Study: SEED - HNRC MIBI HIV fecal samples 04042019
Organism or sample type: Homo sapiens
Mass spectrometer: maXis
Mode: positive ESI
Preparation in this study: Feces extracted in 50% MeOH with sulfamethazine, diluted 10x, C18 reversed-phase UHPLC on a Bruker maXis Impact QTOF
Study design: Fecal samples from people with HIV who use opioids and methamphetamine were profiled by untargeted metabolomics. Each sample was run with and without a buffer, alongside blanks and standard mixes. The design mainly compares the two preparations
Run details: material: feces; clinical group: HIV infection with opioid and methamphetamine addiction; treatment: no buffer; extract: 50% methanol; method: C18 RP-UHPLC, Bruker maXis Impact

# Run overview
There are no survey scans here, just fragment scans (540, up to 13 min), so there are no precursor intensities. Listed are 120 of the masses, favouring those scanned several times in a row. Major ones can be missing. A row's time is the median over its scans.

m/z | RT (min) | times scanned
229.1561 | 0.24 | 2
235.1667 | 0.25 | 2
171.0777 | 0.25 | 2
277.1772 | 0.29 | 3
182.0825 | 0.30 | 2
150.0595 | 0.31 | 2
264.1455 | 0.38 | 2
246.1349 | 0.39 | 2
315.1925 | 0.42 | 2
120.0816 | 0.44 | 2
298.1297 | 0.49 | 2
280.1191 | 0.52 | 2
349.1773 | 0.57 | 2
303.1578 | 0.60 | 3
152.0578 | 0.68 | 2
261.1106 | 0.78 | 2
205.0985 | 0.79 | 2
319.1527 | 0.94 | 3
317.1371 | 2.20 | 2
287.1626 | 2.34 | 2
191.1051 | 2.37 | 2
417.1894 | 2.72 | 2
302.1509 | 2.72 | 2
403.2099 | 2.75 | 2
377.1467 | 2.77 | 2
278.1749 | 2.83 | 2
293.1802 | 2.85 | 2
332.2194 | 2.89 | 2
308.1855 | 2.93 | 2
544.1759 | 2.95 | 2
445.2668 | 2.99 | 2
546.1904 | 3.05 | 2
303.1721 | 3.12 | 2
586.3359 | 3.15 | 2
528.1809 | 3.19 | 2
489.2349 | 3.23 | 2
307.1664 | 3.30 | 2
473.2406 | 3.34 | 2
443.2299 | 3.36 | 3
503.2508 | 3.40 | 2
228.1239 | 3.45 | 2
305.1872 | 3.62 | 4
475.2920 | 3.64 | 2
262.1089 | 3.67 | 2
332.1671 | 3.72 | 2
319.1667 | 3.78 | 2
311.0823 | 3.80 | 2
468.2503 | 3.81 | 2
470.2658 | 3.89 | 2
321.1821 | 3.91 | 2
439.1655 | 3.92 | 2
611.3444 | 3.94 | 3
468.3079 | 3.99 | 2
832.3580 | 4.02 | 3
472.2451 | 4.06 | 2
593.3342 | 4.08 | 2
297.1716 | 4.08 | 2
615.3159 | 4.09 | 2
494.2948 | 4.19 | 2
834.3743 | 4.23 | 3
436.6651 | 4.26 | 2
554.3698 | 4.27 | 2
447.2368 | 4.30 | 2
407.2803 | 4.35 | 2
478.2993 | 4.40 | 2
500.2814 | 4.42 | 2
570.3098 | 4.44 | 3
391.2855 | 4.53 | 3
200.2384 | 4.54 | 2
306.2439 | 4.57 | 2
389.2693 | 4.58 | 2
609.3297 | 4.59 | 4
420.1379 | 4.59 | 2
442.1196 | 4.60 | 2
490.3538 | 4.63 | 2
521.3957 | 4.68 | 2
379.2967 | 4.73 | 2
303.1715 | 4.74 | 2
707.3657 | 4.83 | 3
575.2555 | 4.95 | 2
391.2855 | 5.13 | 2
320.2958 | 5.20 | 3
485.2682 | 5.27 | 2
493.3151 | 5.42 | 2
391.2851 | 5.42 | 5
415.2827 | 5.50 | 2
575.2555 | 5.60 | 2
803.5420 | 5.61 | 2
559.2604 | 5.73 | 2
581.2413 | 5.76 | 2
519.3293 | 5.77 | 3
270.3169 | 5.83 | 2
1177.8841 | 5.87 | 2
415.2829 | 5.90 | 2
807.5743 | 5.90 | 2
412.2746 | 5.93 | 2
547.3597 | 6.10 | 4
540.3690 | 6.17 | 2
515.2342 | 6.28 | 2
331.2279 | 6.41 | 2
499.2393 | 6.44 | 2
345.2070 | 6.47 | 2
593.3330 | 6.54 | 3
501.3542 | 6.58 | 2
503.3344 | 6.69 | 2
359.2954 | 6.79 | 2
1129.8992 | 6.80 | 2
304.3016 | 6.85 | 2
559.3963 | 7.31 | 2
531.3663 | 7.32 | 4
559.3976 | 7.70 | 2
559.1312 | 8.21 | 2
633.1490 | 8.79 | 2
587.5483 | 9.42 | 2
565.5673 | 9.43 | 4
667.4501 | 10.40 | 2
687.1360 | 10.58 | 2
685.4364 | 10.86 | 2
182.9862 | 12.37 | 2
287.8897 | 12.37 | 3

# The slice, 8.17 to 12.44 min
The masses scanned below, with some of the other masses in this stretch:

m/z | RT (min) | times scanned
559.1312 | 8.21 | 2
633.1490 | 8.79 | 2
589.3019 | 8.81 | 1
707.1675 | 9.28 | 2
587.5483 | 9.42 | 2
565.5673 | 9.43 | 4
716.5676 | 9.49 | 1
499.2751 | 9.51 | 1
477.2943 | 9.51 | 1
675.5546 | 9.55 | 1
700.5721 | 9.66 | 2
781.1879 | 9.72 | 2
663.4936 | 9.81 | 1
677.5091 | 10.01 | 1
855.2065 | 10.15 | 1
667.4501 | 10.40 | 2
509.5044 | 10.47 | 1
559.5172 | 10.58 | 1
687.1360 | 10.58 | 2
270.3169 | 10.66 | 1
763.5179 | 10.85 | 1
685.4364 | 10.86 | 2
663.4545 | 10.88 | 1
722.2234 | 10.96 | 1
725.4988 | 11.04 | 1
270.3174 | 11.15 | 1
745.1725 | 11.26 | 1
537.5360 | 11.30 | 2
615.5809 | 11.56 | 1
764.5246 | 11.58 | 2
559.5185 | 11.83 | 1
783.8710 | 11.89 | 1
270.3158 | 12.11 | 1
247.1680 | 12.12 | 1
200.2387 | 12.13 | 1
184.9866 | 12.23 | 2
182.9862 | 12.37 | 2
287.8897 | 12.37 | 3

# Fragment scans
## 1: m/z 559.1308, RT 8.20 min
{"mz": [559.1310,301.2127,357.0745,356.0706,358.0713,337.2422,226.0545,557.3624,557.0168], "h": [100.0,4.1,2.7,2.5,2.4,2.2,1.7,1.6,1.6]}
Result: Likely siloxane background ion. This scan alone may not settle the call.

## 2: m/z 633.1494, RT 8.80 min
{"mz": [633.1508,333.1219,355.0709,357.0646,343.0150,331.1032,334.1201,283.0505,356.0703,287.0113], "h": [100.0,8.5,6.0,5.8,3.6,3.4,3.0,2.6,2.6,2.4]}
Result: Likely siloxane background ion. This scan alone may not settle the call.

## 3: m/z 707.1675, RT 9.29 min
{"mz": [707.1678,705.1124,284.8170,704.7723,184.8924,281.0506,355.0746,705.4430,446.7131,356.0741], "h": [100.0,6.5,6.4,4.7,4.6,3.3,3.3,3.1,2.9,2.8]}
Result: Likely siloxane background ion. This scan alone may not settle the call.

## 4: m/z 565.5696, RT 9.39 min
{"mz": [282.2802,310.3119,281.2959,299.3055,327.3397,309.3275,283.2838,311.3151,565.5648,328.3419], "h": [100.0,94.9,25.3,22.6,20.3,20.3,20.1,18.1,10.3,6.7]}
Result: [M+H]+ of C36H72N2O2; probably N-[2-(hexadecanoylamino)ethyl]octadecanamide, CCCCCCCCCCCCCCCCCC(=O)NCCNC(=O)CCCCCCCCCCCCCCC or a near isomer. Class: Fatty Acyls.
Peaks: 565.5648 C36H73N2O2+ precursor; 327.3397 C20H43N2O+; 310.3119 C20H40NO+; 309.3275 C20H41N2+; 299.3055 C18H39N2O+; 282.2802 C18H36NO+; 281.2959 C18H37N2+

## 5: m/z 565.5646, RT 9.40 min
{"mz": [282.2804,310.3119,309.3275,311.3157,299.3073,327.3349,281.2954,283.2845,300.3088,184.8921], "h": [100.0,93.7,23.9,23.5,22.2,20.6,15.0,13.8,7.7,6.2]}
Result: [M+H]+ of C36H72N2O2; probably N-[2-(hexadecanoylamino)ethyl]octadecanamide, CCCCCCCCCCCCCCCCCC(=O)NCCNC(=O)CCCCCCCCCCCCCCC or a near isomer. Class: Fatty Acyls.
Peaks: 310.3119 C20H40NO+; 309.3275 C20H41N2+; 299.3073 C18H39N2O+; 282.2804 C18H36NO+; 281.2954 C18H37N2+

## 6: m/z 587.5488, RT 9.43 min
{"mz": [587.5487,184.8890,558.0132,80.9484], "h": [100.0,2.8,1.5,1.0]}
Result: Elutes with scan 4, and the two masses fit one molecule, C36H72N2O2, as [M+H]+ there and [M+Na]+ here. That would make the ion C36H72N2NaO2+.

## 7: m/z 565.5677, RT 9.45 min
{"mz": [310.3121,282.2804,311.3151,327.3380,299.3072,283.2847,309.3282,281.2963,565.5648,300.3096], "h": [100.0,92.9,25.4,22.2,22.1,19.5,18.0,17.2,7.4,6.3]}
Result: [M+H]+ of C36H72N2O2; probably N-[2-(hexadecanoylamino)ethyl]octadecanamide, CCCCCCCCCCCCCCCCCC(=O)NCCNC(=O)CCCCCCCCCCCCCCC or a near isomer.
Peaks: 565.5648 C36H73N2O2+ precursor; 327.3380 C20H43N2O+; 310.3121 C20H40NO+; 309.3282 C20H41N2+; 299.3072 C18H39N2O+; 282.2804 C18H36NO+; 281.2963 C18H37N2+

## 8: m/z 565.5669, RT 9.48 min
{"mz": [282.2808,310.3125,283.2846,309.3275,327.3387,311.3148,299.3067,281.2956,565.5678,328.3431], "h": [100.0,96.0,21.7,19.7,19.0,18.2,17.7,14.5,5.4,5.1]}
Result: [M+H]+ of C36H72N2O2; probably N-[2-(hexadecanoylamino)ethyl]octadecanamide, CCCCCCCCCCCCCCCCCC(=O)NCCNC(=O)CCCCCCCCCCCCCCC or a near isomer.
Peaks: 565.5678 C36H73N2O2+ precursor; 327.3387 C20H43N2O+; 310.3125 C20H40NO+; 309.3275 C20H41N2+; 299.3067 C18H39N2O+; 282.2808 C18H36NO+; 281.2956 C18H37N2+

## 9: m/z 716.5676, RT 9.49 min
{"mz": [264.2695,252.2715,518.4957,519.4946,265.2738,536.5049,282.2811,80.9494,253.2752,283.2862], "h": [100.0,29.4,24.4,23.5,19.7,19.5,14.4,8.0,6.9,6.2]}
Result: Probably HexCer 34:1;O3, C40H77NO9, as [M+H]+.
Peaks: 536.5049 C34H66NO3+; 519.4946 C38H63+; 518.4957 C34H64NO2+; 282.2811 C18H36NO+; 264.2695 C18H34N+; 252.2715 C17H34N+

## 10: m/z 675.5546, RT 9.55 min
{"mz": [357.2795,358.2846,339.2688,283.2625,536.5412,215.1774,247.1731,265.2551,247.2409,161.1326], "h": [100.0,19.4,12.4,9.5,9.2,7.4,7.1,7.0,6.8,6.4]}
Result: C42H75O6+; most likely C42H74O6 as [M+H]+. No structure assigned. Class: Steroids and steroid derivatives.
Candidates for C42H74O6 [M+H]+, with the chance of each: CCCCCCC(O)CCCCCCCCCCC(=O)OC1CCC2(C)C(CCC3C2CC(O)C2(C)C(C(C)CCC(=O)O)CCC32)C1 (in silico): 8%; CCCCCCC(O)CCCCCCCCCCC(=O)OC1CCC2(C)C(C1)CC(O)C1C2CCC2(C)C(C(C)CCC(=O)O)CCC12 (in silico): 6%; something else: 86%
Peaks: 357.2795 C24H37O2+; 339.2688 C24H35O+; 265.2551 C18H33O+; 161.1326 C12H17+

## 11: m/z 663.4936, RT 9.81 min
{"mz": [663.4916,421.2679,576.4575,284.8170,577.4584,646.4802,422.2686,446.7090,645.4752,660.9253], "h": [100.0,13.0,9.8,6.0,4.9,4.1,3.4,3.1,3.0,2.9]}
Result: [M+Na]+ of C36H68N2O7; a weak lead is CC(C)CCCCCCCCCCCC(=O)OC(CCCCCCCCCCC(C)C)CC(=O)NCC(=O)NC(CO)C(=O)O or something close to it.

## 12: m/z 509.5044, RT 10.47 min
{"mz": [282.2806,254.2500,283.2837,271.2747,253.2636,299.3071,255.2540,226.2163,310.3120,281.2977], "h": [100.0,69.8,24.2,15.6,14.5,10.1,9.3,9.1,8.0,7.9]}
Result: [M+H]+ of C32H64N2O2; a weak lead is N-[2-(tetradecanoylamino)ethyl]hexadecanamide, CCCCCCCCCCCCCCCC(=O)NCCNC(=O)CCCCCCCCCCCCC or something close to it. Class: Fatty Acyls.
Peaks: 310.3120 C20H40NO+; 299.3071 C18H39N2O+; 282.2806 C18H36NO+; 281.2977 C18H37N2+; 271.2747 C16H35N2O+; 254.2500 C16H32NO+

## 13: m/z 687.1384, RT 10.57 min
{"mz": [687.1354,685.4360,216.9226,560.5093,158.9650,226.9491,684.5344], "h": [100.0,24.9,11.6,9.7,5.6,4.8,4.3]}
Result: Likely inorganic or metal-containing ion. This scan alone may not settle the call.

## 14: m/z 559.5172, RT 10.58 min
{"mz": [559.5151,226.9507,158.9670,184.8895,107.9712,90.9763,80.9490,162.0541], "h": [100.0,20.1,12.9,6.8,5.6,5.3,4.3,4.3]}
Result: Likely inorganic or metal-containing ion.

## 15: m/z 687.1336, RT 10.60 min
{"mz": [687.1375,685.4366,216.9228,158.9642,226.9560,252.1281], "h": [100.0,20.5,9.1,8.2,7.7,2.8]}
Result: Likely inorganic or metal-containing ion. This scan alone may not settle the call.

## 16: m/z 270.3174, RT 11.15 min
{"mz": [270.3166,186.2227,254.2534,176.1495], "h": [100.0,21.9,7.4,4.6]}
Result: Tentative composition C18H40N+. Class: Organonitrogen compounds.
Peaks: 270.3166 C18H40N+ precursor; 186.2227 C12H28N+ (loss of C6H12)

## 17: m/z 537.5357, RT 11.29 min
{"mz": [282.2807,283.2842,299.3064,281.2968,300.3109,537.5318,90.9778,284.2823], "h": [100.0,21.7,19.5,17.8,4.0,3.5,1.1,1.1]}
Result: [M+H]+ of C34H68N2O2; a weak lead is N-[2-(hexadecanoylamino)ethyl]hexadecanamide, CCCCCCCCCCCCCCCC(=O)NCCNC(=O)CCCCCCCCCCCCCCC or something close to it. Class: Fatty Acyls.
Peaks: 299.3064 C18H39N2O+; 282.2807 C18H36NO+; 281.2968 C18H37N2+

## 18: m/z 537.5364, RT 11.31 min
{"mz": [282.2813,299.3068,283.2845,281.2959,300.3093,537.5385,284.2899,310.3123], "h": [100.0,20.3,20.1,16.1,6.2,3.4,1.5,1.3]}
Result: [M+H]+ of C34H68N2O2; a weak lead is N-[2-(hexadecanoylamino)ethyl]hexadecanamide, CCCCCCCCCCCCCCCC(=O)NCCNC(=O)CCCCCCCCCCCCCCC or something close to it. Class: Fatty Acyls.
Peaks: 537.5385 C34H69N2O2+ precursor; 299.3068 C18H39N2O+; 282.2813 C18H36NO+; 281.2959 C18H37N2+

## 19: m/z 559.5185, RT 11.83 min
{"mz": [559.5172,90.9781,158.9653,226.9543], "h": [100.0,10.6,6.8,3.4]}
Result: Likely inorganic or metal-containing ion. This scan alone may not settle the call.

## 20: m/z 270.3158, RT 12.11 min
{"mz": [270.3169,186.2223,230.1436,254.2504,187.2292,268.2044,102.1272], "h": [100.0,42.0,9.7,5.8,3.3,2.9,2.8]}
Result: The ion is C18H40N+. Class: Organonitrogen compounds. This scan alone may not settle the call.
Peaks: 270.3169 C18H40N+ precursor; 186.2223 C12H28N+ (loss of C6H12)

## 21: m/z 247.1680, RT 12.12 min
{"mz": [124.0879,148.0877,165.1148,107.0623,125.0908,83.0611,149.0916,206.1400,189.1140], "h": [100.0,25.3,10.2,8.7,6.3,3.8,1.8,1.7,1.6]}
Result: Tentative composition C12H19N6+.
Peaks: 165.1148 C8H13N4+ (loss of C4H6N2); 148.0877 C8H10N3+ (loss of C4H9N3); 124.0879 C6H10N3+

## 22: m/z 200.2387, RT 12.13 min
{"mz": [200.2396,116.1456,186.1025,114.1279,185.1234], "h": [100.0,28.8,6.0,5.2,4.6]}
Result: The ion is C13H30N+. This scan alone may not settle the call.

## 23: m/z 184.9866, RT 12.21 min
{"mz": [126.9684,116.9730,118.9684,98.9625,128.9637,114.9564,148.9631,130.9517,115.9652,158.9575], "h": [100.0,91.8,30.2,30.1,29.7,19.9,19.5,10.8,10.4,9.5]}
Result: Likely inorganic or metal-containing ion.

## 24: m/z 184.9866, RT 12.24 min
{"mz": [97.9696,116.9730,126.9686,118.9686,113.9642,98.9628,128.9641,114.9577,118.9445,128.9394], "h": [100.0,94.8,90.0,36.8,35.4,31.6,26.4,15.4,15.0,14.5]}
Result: Likely inorganic or metal-containing ion.

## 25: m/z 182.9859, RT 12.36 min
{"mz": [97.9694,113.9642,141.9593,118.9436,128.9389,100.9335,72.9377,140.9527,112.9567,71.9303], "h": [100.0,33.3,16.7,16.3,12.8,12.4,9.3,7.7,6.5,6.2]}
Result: Likely inorganic or metal-containing ion.

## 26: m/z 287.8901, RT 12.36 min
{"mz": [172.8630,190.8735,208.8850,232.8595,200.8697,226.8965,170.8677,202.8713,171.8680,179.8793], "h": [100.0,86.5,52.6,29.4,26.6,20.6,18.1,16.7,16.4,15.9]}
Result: Likely inorganic or metal-containing ion.

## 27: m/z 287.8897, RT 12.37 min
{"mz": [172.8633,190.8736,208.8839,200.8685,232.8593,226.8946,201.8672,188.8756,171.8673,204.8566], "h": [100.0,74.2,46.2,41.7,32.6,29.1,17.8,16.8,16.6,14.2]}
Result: Likely inorganic or metal-containing ion.

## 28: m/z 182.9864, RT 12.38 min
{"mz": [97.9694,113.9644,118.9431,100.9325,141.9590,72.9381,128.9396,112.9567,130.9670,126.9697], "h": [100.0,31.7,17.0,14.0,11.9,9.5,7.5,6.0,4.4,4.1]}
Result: Likely inorganic or metal-containing ion.

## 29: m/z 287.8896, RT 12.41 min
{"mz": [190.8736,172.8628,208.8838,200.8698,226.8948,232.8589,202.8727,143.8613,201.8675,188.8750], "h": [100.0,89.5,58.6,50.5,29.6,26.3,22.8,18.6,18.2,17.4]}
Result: Likely inorganic or metal-containing ion.

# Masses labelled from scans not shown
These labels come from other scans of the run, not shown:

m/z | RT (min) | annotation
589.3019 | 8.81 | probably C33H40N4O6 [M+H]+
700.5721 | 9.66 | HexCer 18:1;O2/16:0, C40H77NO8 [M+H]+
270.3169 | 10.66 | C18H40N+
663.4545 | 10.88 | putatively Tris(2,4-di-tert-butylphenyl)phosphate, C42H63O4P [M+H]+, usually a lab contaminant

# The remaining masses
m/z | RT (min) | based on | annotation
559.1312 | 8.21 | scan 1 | probably a siloxane background ion
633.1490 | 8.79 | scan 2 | probably a siloxane background ion
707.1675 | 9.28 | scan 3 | probably a siloxane background ion
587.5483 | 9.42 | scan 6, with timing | probably [M+Na]+ of the molecule that gives 565.5673 (likely N-[2-(hexadecanoylamino)ethyl]octadecanamide or an isomer), usually a lab contaminant
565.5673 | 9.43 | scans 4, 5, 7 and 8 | likely N-[2-(hexadecanoylamino)ethyl]octadecanamide or an isomer, C36H72N2O2 [M+H]+, usually a lab contaminant
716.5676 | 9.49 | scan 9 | likely HexCer 34:1;O3, C40H77NO9 [M+H]+
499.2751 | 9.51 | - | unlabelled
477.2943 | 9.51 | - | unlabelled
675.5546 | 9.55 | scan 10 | probably C42H74O6 [M+H]+
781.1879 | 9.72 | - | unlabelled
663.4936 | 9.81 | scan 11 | tentatively CC(C)CCCCCCCCCCCC(=O)OC(CCCCCCCCCCC(C)C)CC(=O)NCC(=O)NC(CO)C(=O)O or an isomer, C36H68N2O7 [M+Na]+
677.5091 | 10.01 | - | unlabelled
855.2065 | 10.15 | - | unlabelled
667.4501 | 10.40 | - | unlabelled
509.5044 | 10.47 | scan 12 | tentatively N-[2-(tetradecanoylamino)ethyl]hexadecanamide or an isomer, C32H64N2O2 [M+H]+, usually a lab contaminant
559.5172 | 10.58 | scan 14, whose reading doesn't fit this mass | unlabelled
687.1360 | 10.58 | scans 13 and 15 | probably an inorganic or metal-containing ion
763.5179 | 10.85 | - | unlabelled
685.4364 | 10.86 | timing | probably [M+Na]+ of the molecule that gives 663.4545 (putatively Tris(2,4-di-tert-butylphenyl)phosphate), usually a lab contaminant
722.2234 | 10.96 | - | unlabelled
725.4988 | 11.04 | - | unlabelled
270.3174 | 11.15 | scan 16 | tentatively C18H40N+
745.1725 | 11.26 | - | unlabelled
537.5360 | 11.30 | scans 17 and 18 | tentatively N-[2-(hexadecanoylamino)ethyl]hexadecanamide or an isomer, C34H68N2O2 [M+H]+, usually a lab contaminant
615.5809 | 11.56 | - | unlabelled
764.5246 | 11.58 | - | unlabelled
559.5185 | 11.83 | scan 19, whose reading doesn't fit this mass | unlabelled
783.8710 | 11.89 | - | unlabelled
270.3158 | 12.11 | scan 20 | probably C18H40N+
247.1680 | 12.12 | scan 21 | tentatively C12H19N6+
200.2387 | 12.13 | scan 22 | probably C13H30N+
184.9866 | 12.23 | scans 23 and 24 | probably an inorganic or metal-containing ion
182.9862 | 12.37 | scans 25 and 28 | probably an inorganic or metal-containing ion
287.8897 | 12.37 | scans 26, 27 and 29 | probably an inorganic or metal-containing ion

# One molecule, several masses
- At 9.43 min, 2 masses probably come from one molecule, likely N-[2-(hexadecanoylamino)ethyl]octadecanamide or an isomer (C36H72N2O2), usually a lab contaminant: 565.5673 [M+H]+ and 587.5483 [M+Na]+.
- At 10.88 min, 2 masses probably come from one molecule, putatively Tris(2,4-di-tert-butylphenyl)phosphate (C42H63O4P), usually a lab contaminant: 663.4545 [M+H]+ and 685.4364 [M+Na]+.